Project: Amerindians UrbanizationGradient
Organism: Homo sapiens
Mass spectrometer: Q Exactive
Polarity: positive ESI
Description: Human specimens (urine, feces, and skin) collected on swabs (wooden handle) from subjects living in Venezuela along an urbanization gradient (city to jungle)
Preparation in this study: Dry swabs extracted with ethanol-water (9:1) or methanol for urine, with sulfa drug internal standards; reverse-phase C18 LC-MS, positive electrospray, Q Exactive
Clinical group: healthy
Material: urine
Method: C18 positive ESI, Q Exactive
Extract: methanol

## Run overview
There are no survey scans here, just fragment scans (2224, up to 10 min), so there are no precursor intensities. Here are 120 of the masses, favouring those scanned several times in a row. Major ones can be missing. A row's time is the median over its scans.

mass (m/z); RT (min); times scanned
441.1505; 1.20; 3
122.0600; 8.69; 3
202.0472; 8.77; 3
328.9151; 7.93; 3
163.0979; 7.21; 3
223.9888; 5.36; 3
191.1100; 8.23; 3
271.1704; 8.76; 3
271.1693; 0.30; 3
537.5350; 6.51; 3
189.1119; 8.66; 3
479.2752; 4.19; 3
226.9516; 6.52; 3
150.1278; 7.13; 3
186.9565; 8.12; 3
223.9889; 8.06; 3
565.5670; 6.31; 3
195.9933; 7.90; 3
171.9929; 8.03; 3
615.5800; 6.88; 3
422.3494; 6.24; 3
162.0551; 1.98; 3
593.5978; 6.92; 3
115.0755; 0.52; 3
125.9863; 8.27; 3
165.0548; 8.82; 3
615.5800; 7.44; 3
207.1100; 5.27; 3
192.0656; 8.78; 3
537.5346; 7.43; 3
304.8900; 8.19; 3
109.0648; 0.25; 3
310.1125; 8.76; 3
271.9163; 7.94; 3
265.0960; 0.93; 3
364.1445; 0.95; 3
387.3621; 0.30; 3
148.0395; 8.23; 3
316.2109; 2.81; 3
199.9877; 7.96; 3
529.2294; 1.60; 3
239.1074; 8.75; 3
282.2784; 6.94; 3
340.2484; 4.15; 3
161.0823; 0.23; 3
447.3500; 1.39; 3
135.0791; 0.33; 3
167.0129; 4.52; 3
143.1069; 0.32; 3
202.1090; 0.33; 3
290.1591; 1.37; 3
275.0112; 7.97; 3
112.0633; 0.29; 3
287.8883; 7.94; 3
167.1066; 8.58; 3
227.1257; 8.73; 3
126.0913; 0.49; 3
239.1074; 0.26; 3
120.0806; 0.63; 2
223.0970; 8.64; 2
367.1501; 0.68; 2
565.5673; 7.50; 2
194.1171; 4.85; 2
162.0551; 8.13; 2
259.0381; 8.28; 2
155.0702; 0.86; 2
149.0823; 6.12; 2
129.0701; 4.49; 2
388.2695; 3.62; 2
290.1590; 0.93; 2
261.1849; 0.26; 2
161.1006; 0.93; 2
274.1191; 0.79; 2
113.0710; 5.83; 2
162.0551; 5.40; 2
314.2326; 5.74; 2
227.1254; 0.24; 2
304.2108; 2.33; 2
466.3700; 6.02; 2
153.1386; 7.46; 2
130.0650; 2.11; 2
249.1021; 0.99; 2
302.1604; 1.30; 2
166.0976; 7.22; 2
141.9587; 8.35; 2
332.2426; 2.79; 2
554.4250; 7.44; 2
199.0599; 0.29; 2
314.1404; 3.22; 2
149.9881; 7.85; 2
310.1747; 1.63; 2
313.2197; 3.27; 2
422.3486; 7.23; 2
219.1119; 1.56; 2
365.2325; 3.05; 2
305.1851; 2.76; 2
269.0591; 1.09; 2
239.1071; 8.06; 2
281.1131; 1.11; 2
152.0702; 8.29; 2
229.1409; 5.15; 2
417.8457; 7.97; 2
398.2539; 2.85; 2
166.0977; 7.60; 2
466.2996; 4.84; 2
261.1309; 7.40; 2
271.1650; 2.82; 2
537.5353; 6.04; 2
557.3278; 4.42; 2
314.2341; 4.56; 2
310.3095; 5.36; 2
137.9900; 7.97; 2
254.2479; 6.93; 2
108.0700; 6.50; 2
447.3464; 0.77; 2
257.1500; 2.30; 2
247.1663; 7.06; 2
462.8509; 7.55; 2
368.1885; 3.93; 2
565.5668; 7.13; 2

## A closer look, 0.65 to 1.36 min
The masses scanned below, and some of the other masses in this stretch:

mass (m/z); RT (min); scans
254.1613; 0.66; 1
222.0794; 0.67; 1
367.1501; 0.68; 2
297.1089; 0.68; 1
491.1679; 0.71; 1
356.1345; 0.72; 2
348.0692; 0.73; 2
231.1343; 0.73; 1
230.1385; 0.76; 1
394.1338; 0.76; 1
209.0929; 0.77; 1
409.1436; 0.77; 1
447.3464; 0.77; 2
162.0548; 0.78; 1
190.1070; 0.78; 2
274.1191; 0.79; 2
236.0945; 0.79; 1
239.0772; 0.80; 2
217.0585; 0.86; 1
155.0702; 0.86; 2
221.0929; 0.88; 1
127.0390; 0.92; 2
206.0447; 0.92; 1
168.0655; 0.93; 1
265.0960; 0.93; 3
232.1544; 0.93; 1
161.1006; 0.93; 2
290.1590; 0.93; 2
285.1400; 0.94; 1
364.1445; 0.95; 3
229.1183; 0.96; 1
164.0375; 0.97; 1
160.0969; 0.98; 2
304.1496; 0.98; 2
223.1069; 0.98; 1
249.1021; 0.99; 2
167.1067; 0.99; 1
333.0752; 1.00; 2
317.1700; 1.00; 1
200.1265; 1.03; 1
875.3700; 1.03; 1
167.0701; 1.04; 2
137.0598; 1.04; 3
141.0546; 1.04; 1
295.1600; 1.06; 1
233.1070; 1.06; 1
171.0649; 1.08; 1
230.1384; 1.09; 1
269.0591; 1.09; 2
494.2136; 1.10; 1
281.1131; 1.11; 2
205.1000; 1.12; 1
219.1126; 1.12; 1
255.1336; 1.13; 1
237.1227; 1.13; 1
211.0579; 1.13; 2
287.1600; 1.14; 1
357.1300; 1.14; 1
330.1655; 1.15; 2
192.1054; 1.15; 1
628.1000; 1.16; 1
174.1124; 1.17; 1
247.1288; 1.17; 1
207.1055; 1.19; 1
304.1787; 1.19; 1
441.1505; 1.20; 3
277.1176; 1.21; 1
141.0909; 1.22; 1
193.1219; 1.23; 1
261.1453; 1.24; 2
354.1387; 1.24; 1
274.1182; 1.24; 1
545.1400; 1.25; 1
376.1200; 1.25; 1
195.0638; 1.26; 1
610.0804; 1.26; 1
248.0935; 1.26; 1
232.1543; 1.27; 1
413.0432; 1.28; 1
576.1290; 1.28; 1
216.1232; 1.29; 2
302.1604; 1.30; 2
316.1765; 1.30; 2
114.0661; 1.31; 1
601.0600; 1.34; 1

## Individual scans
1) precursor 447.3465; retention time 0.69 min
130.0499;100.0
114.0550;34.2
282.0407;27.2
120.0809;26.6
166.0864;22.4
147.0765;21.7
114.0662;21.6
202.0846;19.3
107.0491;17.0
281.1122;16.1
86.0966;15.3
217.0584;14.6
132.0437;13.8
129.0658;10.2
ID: Fragments with one fitting formula: 147.0765 C5H11N2O3+, 130.0499 C5H8NO3+, 129.0658 C5H9N2O2+, 120.0809 C8H10N+, 114.0550 C5H8NO2+, 86.0966 C5H12N+.

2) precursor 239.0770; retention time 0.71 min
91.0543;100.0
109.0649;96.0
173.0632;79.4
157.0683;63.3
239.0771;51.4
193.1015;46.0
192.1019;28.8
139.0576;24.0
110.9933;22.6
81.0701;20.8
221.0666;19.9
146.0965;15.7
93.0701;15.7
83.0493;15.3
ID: Neutral losses: H2O to 221.0666. Formula candidates: C9H19O3S2+ 0.58. Top candidate: [M+H]+ of C9H18O3S2. Assuming C9H19O3S2+: assigned ions: 221.0666 C9H17O2S2+, 173.0632 C8H13O2S+, 157.0683 C8H13OS+, 139.0576 C8H11S+, 110.9933 C2H7OS2+, 109.0649 C7H9O+, 93.0701 C7H9+, 91.0543 C7H7+, 83.0493 C5H7O+, 81.0701 C6H9+.

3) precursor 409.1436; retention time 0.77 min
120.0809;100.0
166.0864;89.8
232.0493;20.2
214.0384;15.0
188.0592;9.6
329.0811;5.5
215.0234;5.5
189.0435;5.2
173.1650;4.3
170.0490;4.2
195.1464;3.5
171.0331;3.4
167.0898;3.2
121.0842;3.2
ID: Tentative composition C19H25N2O6S+. (p = 0.64).
Peak assignments: 329.0811: C13H17N2O6S+ loss of C6H8 | 232.0493: C11H8N2O4+• | 214.0384: C5H12NO6S+ | 170.0490: C4H12NO4S+ | 166.0864: C9H12NO2+ | 120.0809: C8H10N+

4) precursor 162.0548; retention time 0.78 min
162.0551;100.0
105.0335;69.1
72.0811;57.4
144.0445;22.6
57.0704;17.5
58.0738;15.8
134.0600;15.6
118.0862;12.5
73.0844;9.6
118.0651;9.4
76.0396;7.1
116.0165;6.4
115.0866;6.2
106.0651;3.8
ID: The ion is C9H8NO2+.

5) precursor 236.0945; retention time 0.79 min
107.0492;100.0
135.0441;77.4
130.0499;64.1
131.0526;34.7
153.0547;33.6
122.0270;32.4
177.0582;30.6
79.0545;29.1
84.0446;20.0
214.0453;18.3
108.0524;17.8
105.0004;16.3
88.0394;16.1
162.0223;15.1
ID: Ion C9H18NO4S+, likely [M+H]+ of C9H17NO4S; structure open. (p = 0.87). Likely class: Carboxylic acids and derivatives. A better scan would help confirm this.
Peak assignments: 177.0582: C7H13O3S+ loss of C2H5NO | 162.0223: C5H8NO3S+ loss of C4H10O | 153.0547: C8H9O3+ | 135.0441: C8H7O2+ | 131.0526: C6H11OS+ | 130.0499: C5H8NO3+ | 122.0270: C3H8NO2S+ | 107.0492: C7H7O+ | 105.0004: C3H5O2S+ | 88.0394: C3H6NO2+ | 84.0446: C4H6NO+ | 79.0545: C6H7+

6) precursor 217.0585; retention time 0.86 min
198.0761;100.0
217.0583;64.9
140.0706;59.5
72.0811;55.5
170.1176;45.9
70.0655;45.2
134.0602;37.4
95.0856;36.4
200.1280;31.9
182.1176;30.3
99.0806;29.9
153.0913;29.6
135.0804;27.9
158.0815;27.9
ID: The ion is C9H10N2NaO3+. Another ion of the same compound would help confirm this. Some main peaks are unassigned, so the spectrum may be mixed.

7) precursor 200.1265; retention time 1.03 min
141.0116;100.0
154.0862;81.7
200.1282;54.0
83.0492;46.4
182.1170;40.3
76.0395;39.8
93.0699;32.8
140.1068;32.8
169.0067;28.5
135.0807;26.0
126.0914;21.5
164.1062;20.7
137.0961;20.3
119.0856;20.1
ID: Neutral losses: H2O to 182.1170, 2 H2O to 164.1062. Fragments with one fitting formula: 93.0699 C7H9+, 76.0395 C2H6NO2+.

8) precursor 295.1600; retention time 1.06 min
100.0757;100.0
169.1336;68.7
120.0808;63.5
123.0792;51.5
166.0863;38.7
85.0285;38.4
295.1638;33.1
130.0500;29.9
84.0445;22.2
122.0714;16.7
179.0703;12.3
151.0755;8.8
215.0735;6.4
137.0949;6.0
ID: Fragments with one fitting formula: 130.0500 C5H8NO3+, 120.0808 C8H10N+, 85.0285 C4H5O2+, 84.0445 C4H6NO+.

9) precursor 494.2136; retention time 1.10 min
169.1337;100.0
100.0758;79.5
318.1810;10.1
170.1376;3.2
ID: Neutral losses: C6H8O6 to 318.1810. Formula candidates: C23H32N3O9+ 0.18.

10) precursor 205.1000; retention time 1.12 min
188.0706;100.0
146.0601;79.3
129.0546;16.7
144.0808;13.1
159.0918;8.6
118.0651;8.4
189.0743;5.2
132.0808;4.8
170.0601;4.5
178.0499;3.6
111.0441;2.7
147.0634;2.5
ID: Unassigned.

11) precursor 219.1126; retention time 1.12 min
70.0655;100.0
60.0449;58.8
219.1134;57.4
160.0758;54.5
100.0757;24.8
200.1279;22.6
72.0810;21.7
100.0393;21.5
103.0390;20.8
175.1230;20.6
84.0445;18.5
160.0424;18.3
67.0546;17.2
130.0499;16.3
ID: Ion C12H15N2O2+, likely [M+H]+ of C12H14N2O2; structure open. (p = 0.75).
Peak assignments: 219.1134: precursor | 175.1230: C11H15N2+ loss of CO2 | 160.0758: C10H10NO+ loss of C2H5NO | 100.0757: C5H10NO+ | 100.0393: C4H6NO2+ | 84.0445: C4H6NO+ | 72.0810: C4H10N+ | 70.0655: C4H8N+ | 67.0546: C5H7+ | 60.0449: C2H6NO+

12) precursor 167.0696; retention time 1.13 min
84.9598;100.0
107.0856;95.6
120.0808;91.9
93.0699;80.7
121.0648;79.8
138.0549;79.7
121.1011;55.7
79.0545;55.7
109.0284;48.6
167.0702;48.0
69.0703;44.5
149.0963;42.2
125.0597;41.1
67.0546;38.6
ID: Neutral losses: C2H2O to 125.0597, CH2O2 to 121.0648, C2H2O3 to 93.0699. Fragments with one fitting formula: 107.0856 C8H11+, 93.0699 C7H9+, 79.0545 C6H7+, 69.0703 C5H9+, 67.0546 C5H7+.

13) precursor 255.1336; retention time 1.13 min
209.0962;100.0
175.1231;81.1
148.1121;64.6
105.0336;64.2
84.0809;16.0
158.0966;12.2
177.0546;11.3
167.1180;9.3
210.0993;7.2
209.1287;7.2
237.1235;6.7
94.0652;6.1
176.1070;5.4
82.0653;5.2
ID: Ion C12H19N2O4+, likely [M+H]+ of C12H18N2O4; structure open. (p = 0.86).
Candidates for C12H18N2O4 [M+H]+, with the chance of each: pyrraline, NC(CCCCn1c(C=O)ccc1CO)C(=O)O (0.24) | not listed (0.76)
Peak assignments: 237.1235: C12H17N2O3+ loss of H2O | 209.1287: C11H17N2O2+ loss of CH2O2 | 177.0546: C10H9O3+ | 176.1070: C11H14NO+ loss of CH5NO3 | 175.1231: C11H15N2+ loss of CH4O4 | 167.1180: C9H15N2O+ loss of C3H4O3 | 158.0966: C11H12N+ | 148.1121: C10H14N+ | 105.0336: C7H5O+ | 94.0652: C6H8N+ | 84.0809: C5H10N+ | 82.0653: C5H8N+

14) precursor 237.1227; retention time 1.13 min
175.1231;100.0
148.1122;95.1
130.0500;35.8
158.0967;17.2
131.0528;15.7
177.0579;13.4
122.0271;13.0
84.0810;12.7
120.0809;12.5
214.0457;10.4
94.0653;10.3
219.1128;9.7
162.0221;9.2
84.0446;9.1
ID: Appears at about the same time as scan 13, and together they fit one molecule, C12H18N2O4, as [M+H]+ there and [M+H-H2O]+ here. So this ion is probably C12H17N2O3+.
Peak assignments: 219.1128: C12H15N2O2+ loss of H2O | 175.1231: C11H15N2+ loss of CH2O3 | 158.0967: C11H12N+ loss of CH5NO3 | 148.1122: C10H14N+ loss of C2H3NO3 | 130.0500: C5H8NO3+ | 120.0809: C8H10N+ | 94.0653: C6H8N+ | 84.0810: C5H10N+ | 84.0446: C4H6NO+

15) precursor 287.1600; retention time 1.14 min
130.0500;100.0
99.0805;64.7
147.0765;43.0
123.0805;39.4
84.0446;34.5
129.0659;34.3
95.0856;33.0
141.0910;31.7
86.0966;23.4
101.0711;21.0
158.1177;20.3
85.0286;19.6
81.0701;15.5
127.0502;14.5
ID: Ion C13H23N2O5+, likely [M+H]+ of C13H22N2O5; structure open. (p = 0.80). Likely class: Carboxylic acids and derivatives.
Peak assignments: 158.1177: C8H16NO2+ | 147.0765: C5H11N2O3+ | 141.0910: C8H13O2+ | 130.0500: C5H8NO3+ | 129.0659: C5H9N2O2+ | 127.0502: C5H7N2O2+ | 123.0805: C8H11O+ | 101.0711: C4H9N2O+ | 99.0805: C6H11O+ | 95.0856: C7H11+ | 86.0966: C5H12N+ | 85.0286: C4H5O2+ | 84.0446: C4H6NO+ | 81.0701: C6H9+

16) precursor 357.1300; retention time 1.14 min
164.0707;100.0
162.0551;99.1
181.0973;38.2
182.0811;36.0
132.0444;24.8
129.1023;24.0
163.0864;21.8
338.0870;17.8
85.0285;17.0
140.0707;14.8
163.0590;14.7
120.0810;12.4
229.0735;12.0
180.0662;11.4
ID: Ion C15H21N2O8+, likely [M+NH4]+ of C15H17NO8; structure open. A better scan would help confirm this. (p = 0.70).
Candidates for C15H17NO8 [M+NH4]+, with the chance of each: 6-Hydroxy-5-methoxyindole glucuronide, COc1cc2cc[nH]c2cc1OC1OC(C(=O)O)C(O)C(O)C1O (0.07) | 5-Hydroxy-6-methoxyindole glucuronide, COc1cc2[nH]ccc2cc1OC1OC(C(=O)O)C(O)C(O)C1O (0.03) | not listed (0.90)
Peak assignments: 229.0735: C13H11NO3+• | 182.0811: C9H12NO3+ | 181.0973: C9H13N2O2+ | 180.0662: C9H10NO3+ | 164.0707: C9H10NO2+ | 163.0864: C9H11N2O+ | 162.0551: C9H8NO2+ | 140.0707: C7H10NO2+ | 132.0444: C8H6NO+ | 129.1023: C6H13N2O+ | 120.0810: C8H10N+ | 85.0285: C4H5O2+

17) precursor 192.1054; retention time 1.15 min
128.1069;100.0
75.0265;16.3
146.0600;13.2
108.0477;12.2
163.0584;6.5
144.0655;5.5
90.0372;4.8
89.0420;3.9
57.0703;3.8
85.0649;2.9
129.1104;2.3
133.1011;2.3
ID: Ion C8H18NO2S+, likely [M+H]+ of C8H17NO2S; structure open. (p = 0.71).
Peak assignments: 128.1069: C7H14NO+ loss of CH4OS | 108.0477: C3H10NOS+ loss of C5H8O | 90.0372: C3H8NS+ | 75.0265: C3H7S+

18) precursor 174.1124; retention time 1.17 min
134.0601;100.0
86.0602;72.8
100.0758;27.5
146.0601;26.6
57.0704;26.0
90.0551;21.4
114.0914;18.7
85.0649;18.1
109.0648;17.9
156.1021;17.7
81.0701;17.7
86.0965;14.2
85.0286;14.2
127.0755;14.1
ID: Ion C8H16NO3+, likely [M+H]+ of C8H15NO3; structure open. (p = 0.96).
Peak assignments: 156.1021: C8H14NO2+ loss of H2O | 127.0755: C7H11O2+ loss of CH5NO | 114.0914: C6H12NO+ loss of C2H4O2 | 109.0648: C7H9O+ | 100.0758: C5H10NO+ loss of C3H6O2 | 90.0551: C3H8NO2+ loss of C5H8O | 86.0965: C5H12N+ loss of C3H4O3 | 86.0602: C4H8NO+ loss of C4H8O2 | 85.0649: C5H9O+ loss of C3H7NO2 | 85.0286: C4H5O2+ loss of C4H11NO | 81.0701: C6H9+ loss of C2H7NO3 | 57.0704: C4H9+

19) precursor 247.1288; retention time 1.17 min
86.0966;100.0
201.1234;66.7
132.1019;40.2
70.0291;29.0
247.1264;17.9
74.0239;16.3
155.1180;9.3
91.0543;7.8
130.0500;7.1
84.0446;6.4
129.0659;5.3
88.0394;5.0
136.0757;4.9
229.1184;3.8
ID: Ion C10H19N2O5+, likely [M+H]+ of C10H18N2O5; structure open. (p = 0.98).
Candidates for C10H18N2O5 [M+H]+, with the chance of each: beta-Aspartylleucine, CC(C)CC(NC(=O)CC(N)C(=O)O)C(=O)O (0.43) | Asp-Ile, CCC(C)C(NC(=O)C(N)CC(=O)O)C(=O)O (0.03) | not listed (0.54)
Peak assignments: 247.1264: precursor | 201.1234: C9H17N2O3+ loss of CH2O2 | 155.1180: C8H15N2O+ loss of C2H4O4 | 136.0757: C8H10NO+ | 132.1019: C6H14NO2+ | 130.0500: C5H8NO3+ | 129.0659: C5H9N2O2+ | 91.0543: C7H7+ | 88.0394: C3H6NO2+ | 86.0966: C5H12N+ | 84.0446: C4H6NO+ | 74.0239: C2H4NO2+ | 70.0291: C3H4NO+

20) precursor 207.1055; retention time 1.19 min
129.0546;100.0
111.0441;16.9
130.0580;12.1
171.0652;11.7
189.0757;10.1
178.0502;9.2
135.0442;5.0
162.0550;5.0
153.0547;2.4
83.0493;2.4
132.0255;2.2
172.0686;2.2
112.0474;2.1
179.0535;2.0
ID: Ion C8H16NO5+, likely [M+NH4]+ of C8H12O5; structure open. What was isolated is the M+1 isotope of that ion. (p = 0.92)

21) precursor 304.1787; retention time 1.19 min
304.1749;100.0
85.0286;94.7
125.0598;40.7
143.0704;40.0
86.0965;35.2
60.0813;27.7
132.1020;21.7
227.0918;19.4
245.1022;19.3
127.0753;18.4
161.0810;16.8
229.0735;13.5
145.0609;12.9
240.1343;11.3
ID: Fragments with one fitting formula: 86.0965 C5H12N+, 85.0286 C4H5O2+, 60.0813 C3H10N+.

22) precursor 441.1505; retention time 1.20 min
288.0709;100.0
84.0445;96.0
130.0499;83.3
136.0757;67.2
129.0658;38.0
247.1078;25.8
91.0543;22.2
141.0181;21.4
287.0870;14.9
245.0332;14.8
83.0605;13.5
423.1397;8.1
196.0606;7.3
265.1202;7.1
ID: Ion C19H25N2O10+, likely [M+H]+ of C19H24N2O10; structure open. (p = 0.98).
Candidates for C19H24N2O10 [M+H]+, with the chance of each: NC(=O)CCC(NC(=O)Cc1ccccc1)C(=O)OC1OC(C(=O)O)C(O)C(O)C1O (in silico) (0.13) | not listed (0.87)
Peak assignments: 423.1397: C19H23N2O9+ loss of H2O | 288.0709: C11H14NO8+ | 287.0870: C11H15N2O7+ | 247.1078: C13H15N2O3+ | 245.0332: C12H7NO5+• | 196.0606: C9H10NO4+ | 141.0181: C6H5O4+ | 136.0757: C8H10NO+ | 130.0499: C5H8NO3+ | 129.0658: C5H9N2O2+ | 91.0543: C7H7+ | 84.0445: C4H6NO+ | 83.0605: C4H7N2+

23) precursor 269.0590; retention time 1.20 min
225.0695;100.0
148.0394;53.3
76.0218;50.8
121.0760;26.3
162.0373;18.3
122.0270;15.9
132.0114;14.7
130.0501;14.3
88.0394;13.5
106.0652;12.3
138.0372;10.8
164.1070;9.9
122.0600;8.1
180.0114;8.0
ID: Ion C11H13N2O4S+, likely [M+H]+ of C11H12N2O4S; structure open. (p = 0.87). Likely class: Carboxylic acids and derivatives.
Peak assignments: 225.0695: C10H13N2O2S+ loss of CO2 | 180.0114: C8H6NO2S+ loss of C3H7NO2 | 162.0373: C9H8NS+ | 148.0394: C8H6NO2+ | 138.0372: C7H8NS+ | 132.0114: C4H6NO2S+ | 130.0501: C5H8NO3+ | 122.0600: C7H8NO+ | 122.0270: C3H8NO2S+ | 121.0760: C7H9N2+ | 106.0652: C7H8N+ | 88.0394: C3H6NO2+ | 76.0218: C2H6NS+

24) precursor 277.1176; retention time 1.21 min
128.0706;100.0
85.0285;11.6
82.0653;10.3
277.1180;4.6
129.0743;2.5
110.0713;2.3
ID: Tentative composition C14H17N2O4+. (p = 0.78).
Peak assignments: 277.1180: precursor | 128.0706: C6H10NO2+ | 85.0285: C4H5O2+ | 82.0653: C5H8N+

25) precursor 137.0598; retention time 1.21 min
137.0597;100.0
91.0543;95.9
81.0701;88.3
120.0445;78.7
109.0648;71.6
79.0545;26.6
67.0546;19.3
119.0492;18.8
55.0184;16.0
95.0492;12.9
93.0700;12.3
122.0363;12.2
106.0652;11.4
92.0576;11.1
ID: Ion C8H9O2+, likely [M+H]+ of C8H8O2; structure open. (p = 0.79).
Candidates for C8H8O2 [M+H]+, with the chance of each: 4-ethylcyclohexa-3,5-diene-1,2-dione, CCC1=CC(=O)C(=O)C=C1 (0.05) | 3-ethylcyclohexa-3,5-diene-1,2-dione, CCC1=CC=CC(=O)C1=O (0.05) | 2,6-Dimethylbenzoquinone, CC1=CC(=O)C=C(C)C1=O (0.04) | not listed (0.86)
Peak assignments: 137.0597: precursor | 122.0363: C7H6O2+• | 119.0492: C8H7O+ loss of H2O | 109.0648: C7H9O+ loss of CO | 95.0492: C6H7O+ loss of C2H2O | 93.0700: C7H9+ loss of CO2 | 91.0543: C7H7+ loss of CH2O2 | 81.0701: C6H9+ loss of C2O2 | 79.0545: C6H7+ loss of C2H2O2 | 67.0546: C5H7+ loss of C3H2O2 | 55.0184: C3H3O+ loss of C5H6O

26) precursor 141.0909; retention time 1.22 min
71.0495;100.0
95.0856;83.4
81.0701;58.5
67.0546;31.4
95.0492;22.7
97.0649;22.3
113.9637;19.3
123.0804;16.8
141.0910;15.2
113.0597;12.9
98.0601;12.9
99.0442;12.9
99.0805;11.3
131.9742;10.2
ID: The ion is C8H13O2+. (p = 1.00).
Peak assignments: 141.0910: precursor | 123.0804: C8H11O+ loss of H2O | 113.0597: C6H9O2+ loss of C2H4 | 99.0805: C6H11O+ loss of C2H2O | 99.0442: C5H7O2+ loss of C3H6 | 97.0649: C6H9O+ loss of C2H4O | 95.0856: C7H11+ loss of CH2O2 | 95.0492: C6H7O+ loss of C2H6O | 81.0701: C6H9+ loss of C2H4O2 | 71.0495: C4H7O+ loss of C4H6O | 67.0546: C5H7+ loss of C3H6O2

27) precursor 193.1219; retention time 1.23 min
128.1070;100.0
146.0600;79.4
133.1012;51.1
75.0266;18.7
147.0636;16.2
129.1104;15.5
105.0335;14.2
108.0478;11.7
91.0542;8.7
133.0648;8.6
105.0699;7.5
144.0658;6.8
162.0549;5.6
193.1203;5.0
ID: Ion C12H17O2+, likely [M+H]+ of C12H16O2; structure open. Some main peaks are unassigned, so the spectrum may be mixed.

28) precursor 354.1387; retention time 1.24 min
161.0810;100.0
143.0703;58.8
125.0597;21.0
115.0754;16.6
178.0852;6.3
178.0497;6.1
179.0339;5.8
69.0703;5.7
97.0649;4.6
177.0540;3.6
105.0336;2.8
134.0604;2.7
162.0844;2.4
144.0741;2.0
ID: Formula candidates: C13H24NO10+ 0.80. Assuming C13H24NO10+: peaks explained: 179.0339 C9H7O4+, 178.0497 C9H8NO3+, 161.0810 C7H13O4+, 143.0703 C7H11O3+, 125.0597 C7H9O2+, 115.0754 C6H11O2+, 97.0649 C6H9O+, 69.0703 C5H9+.

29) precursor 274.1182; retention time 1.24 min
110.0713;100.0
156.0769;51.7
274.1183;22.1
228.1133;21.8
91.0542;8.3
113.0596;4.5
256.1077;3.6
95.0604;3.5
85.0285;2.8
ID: C14H15N3O3, [M+H]+, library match (level 2). SMILES O=C(Cc1ccccc1)NC(Cc1cnc[nH]1)C(=O)O.
Peak assignments: 274.1183: precursor | 256.1077: C14H14N3O2+ loss of H2O | 228.1133: C13H14N3O+ loss of CH2O2 | 156.0769: C6H10N3O2+ | 110.0713: C5H8N3+ histidine immonium | 95.0604: C5H7N2+ | 91.0542: C7H7+ benzyl/tropylium

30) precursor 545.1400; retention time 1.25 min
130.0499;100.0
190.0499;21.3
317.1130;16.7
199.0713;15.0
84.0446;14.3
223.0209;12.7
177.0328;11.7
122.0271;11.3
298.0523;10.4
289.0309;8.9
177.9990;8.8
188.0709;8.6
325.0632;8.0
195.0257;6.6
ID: Ion C21H29N4O9S2+, likely [M+H]+ of C21H28N4O9S2; structure open. (p = 0.97). Likely class: Carboxylic acids and derivatives.
Candidates for C21H28N4O9S2 [M+H]+, with the chance of each: NC(CSSCC(NC(=O)CCC(NC(=O)Cc1ccccc1)C(=O)O)C(=O)NCC(=O)O)C(=O)O (in silico) (0.20) | not listed (0.80)
Peak assignments: 325.0632: C9H17N4O5S2+ | 199.0713: C8H11N2O4+ | 190.0499: C10H8NO3+ | 188.0709: C11H10NO2+ | 130.0499: C5H8NO3+ | 122.0271: C3H8NO2S+ | 84.0446: C4H6NO+

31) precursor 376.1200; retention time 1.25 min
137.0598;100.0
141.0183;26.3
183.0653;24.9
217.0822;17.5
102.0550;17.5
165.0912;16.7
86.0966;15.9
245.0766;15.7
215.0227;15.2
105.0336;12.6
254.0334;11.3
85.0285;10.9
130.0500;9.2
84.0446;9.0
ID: Fragments with one fitting formula: 130.0500 C5H8NO3+, 102.0550 C4H8NO2+, 86.0966 C5H12N+, 85.0285 C4H5O2+, 84.0446 C4H6NO+.

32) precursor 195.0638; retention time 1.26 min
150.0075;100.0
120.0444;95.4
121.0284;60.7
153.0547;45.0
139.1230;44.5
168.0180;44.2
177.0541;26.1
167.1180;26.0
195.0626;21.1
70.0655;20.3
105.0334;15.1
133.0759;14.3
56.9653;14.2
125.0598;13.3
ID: Neutral losses: H2O to 177.0541.

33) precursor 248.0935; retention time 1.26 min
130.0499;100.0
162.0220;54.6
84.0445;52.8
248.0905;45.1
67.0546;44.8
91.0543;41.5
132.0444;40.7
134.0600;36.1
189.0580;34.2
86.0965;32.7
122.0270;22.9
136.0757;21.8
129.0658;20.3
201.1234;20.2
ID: Ion C13H14NO4+, likely [M+H]+ of C13H13NO4; structure open. (p = 0.73).
Peak assignments: 248.0905: precursor | 136.0757: C8H10NO+ | 134.0600: C8H8NO+ | 132.0444: C8H6NO+ | 130.0499: C5H8NO3+ | 91.0543: C7H7+ | 84.0445: C4H6NO+ | 67.0546: C5H7+

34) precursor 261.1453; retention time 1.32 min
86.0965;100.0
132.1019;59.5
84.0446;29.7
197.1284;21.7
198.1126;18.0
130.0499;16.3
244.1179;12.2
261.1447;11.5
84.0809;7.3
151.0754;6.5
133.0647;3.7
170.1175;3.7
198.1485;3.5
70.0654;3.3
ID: Tentative: gamma-Glutamylleucine (C11H20N2O5, [M+H]+), CC(C)CC(NC(=O)CCC(N)C(=O)O)C(=O)O, or a close isomer.
Peak assignments: 261.1447: precursor | 244.1179: C11H18NO5+ loss of NH3 | 198.1126: C10H16NO3+ loss of CH5NO2 | 170.1175: C9H16NO2+ loss of C2H5NO3 | 132.1019: C6H14NO2+ | 130.0499: C5H8NO3+ | 86.0965: C5H12N+ | 84.0446: C4H6NO+

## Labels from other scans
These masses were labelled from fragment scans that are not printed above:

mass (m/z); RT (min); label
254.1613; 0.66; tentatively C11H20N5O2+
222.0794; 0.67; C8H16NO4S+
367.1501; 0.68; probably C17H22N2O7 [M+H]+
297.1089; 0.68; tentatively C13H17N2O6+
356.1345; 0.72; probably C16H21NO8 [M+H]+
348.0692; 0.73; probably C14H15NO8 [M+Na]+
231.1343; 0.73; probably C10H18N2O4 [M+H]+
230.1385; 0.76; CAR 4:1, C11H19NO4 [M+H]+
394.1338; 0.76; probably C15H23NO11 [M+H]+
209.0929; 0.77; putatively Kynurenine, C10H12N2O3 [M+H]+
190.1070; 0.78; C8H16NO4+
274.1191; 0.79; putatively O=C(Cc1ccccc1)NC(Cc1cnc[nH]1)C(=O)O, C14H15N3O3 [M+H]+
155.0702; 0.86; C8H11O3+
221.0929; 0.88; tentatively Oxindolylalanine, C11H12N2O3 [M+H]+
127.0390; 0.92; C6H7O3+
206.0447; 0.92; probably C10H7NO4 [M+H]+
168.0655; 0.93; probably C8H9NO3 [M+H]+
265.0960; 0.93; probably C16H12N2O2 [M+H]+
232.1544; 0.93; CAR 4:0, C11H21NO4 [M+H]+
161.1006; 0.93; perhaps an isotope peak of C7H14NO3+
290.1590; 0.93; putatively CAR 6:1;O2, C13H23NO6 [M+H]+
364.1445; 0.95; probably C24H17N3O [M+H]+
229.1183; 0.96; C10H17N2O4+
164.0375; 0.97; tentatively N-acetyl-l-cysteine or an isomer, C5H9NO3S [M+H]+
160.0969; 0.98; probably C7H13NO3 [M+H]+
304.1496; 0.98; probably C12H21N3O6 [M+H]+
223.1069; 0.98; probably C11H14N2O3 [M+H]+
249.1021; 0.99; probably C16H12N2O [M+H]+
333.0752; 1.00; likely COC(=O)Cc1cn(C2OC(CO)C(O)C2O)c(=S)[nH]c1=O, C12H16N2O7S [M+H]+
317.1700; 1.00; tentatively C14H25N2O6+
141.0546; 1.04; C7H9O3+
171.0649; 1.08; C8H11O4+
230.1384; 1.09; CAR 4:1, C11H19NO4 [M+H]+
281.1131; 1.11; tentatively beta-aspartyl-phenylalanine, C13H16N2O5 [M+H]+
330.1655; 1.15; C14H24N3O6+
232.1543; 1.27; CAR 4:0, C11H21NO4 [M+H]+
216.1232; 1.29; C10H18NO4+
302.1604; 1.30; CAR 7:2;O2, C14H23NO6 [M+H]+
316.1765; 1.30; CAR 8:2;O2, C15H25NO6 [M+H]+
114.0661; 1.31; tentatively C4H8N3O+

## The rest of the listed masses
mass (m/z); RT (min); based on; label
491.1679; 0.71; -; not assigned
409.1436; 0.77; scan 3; tentatively C19H25N2O6S+
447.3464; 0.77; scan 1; not assigned
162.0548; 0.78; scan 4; probably C9H8NO2+
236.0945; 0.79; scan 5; probably C9H17NO4S [M+H]+
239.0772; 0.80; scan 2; not assigned
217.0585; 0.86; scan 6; probably C9H10N2NaO3+ (the spectrum may be mixed)
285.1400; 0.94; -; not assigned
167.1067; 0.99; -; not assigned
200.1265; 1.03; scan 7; not assigned
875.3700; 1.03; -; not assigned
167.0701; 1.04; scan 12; not assigned
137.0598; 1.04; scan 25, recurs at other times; probably C8H8O2 [M+H]+ (perhaps background, or a peak's tail)
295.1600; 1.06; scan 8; not assigned
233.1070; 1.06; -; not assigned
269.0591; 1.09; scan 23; probably C11H12N2O4S [M+H]+
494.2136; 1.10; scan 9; not assigned
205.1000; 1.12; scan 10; not assigned
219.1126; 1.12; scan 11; probably C12H14N2O2 [M+H]+
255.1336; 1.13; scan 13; probably C12H18N2O4 [M+H]+
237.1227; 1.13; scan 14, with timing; probably [M+H-H2O]+ of the molecule that gives 255.1336 (C12H18N2O4)
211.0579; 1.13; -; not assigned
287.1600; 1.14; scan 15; probably C13H22N2O5 [M+H]+
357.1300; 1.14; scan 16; probably C15H17NO8 [M+NH4]+
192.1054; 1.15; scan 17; probably C8H17NO2S [M+H]+
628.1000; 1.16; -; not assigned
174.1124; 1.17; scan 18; probably C8H15NO3 [M+H]+
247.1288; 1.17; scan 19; probably C10H18N2O5 [M+H]+
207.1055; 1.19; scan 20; perhaps an isotope peak of C8H16NO5+
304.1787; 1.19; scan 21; not assigned
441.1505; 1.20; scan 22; probably C19H24N2O10 [M+H]+
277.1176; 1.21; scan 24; tentatively C14H17N2O4+
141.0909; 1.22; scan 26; C8H13O2+
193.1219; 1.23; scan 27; probably C12H16O2 [M+H]+ (the spectrum may be mixed)
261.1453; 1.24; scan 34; tentatively gamma-Glutamylleucine or an isomer, C11H20N2O5 [M+H]+
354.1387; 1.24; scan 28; not assigned
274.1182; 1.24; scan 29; putatively O=C(Cc1ccccc1)NC(Cc1cnc[nH]1)C(=O)O, C14H15N3O3 [M+H]+
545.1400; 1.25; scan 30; probably C21H28N4O9S2 [M+H]+
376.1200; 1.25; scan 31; not assigned
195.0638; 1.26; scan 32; not assigned
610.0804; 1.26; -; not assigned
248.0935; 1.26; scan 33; probably C13H13NO4 [M+H]+
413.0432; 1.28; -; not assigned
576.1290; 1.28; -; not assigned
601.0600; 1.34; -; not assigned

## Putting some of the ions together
- At 1.13 min, 2 masses probably come from one molecule, C12H18N2O4: 255.1336 [M+H]+ and 237.1227 [M+H-H2O]+.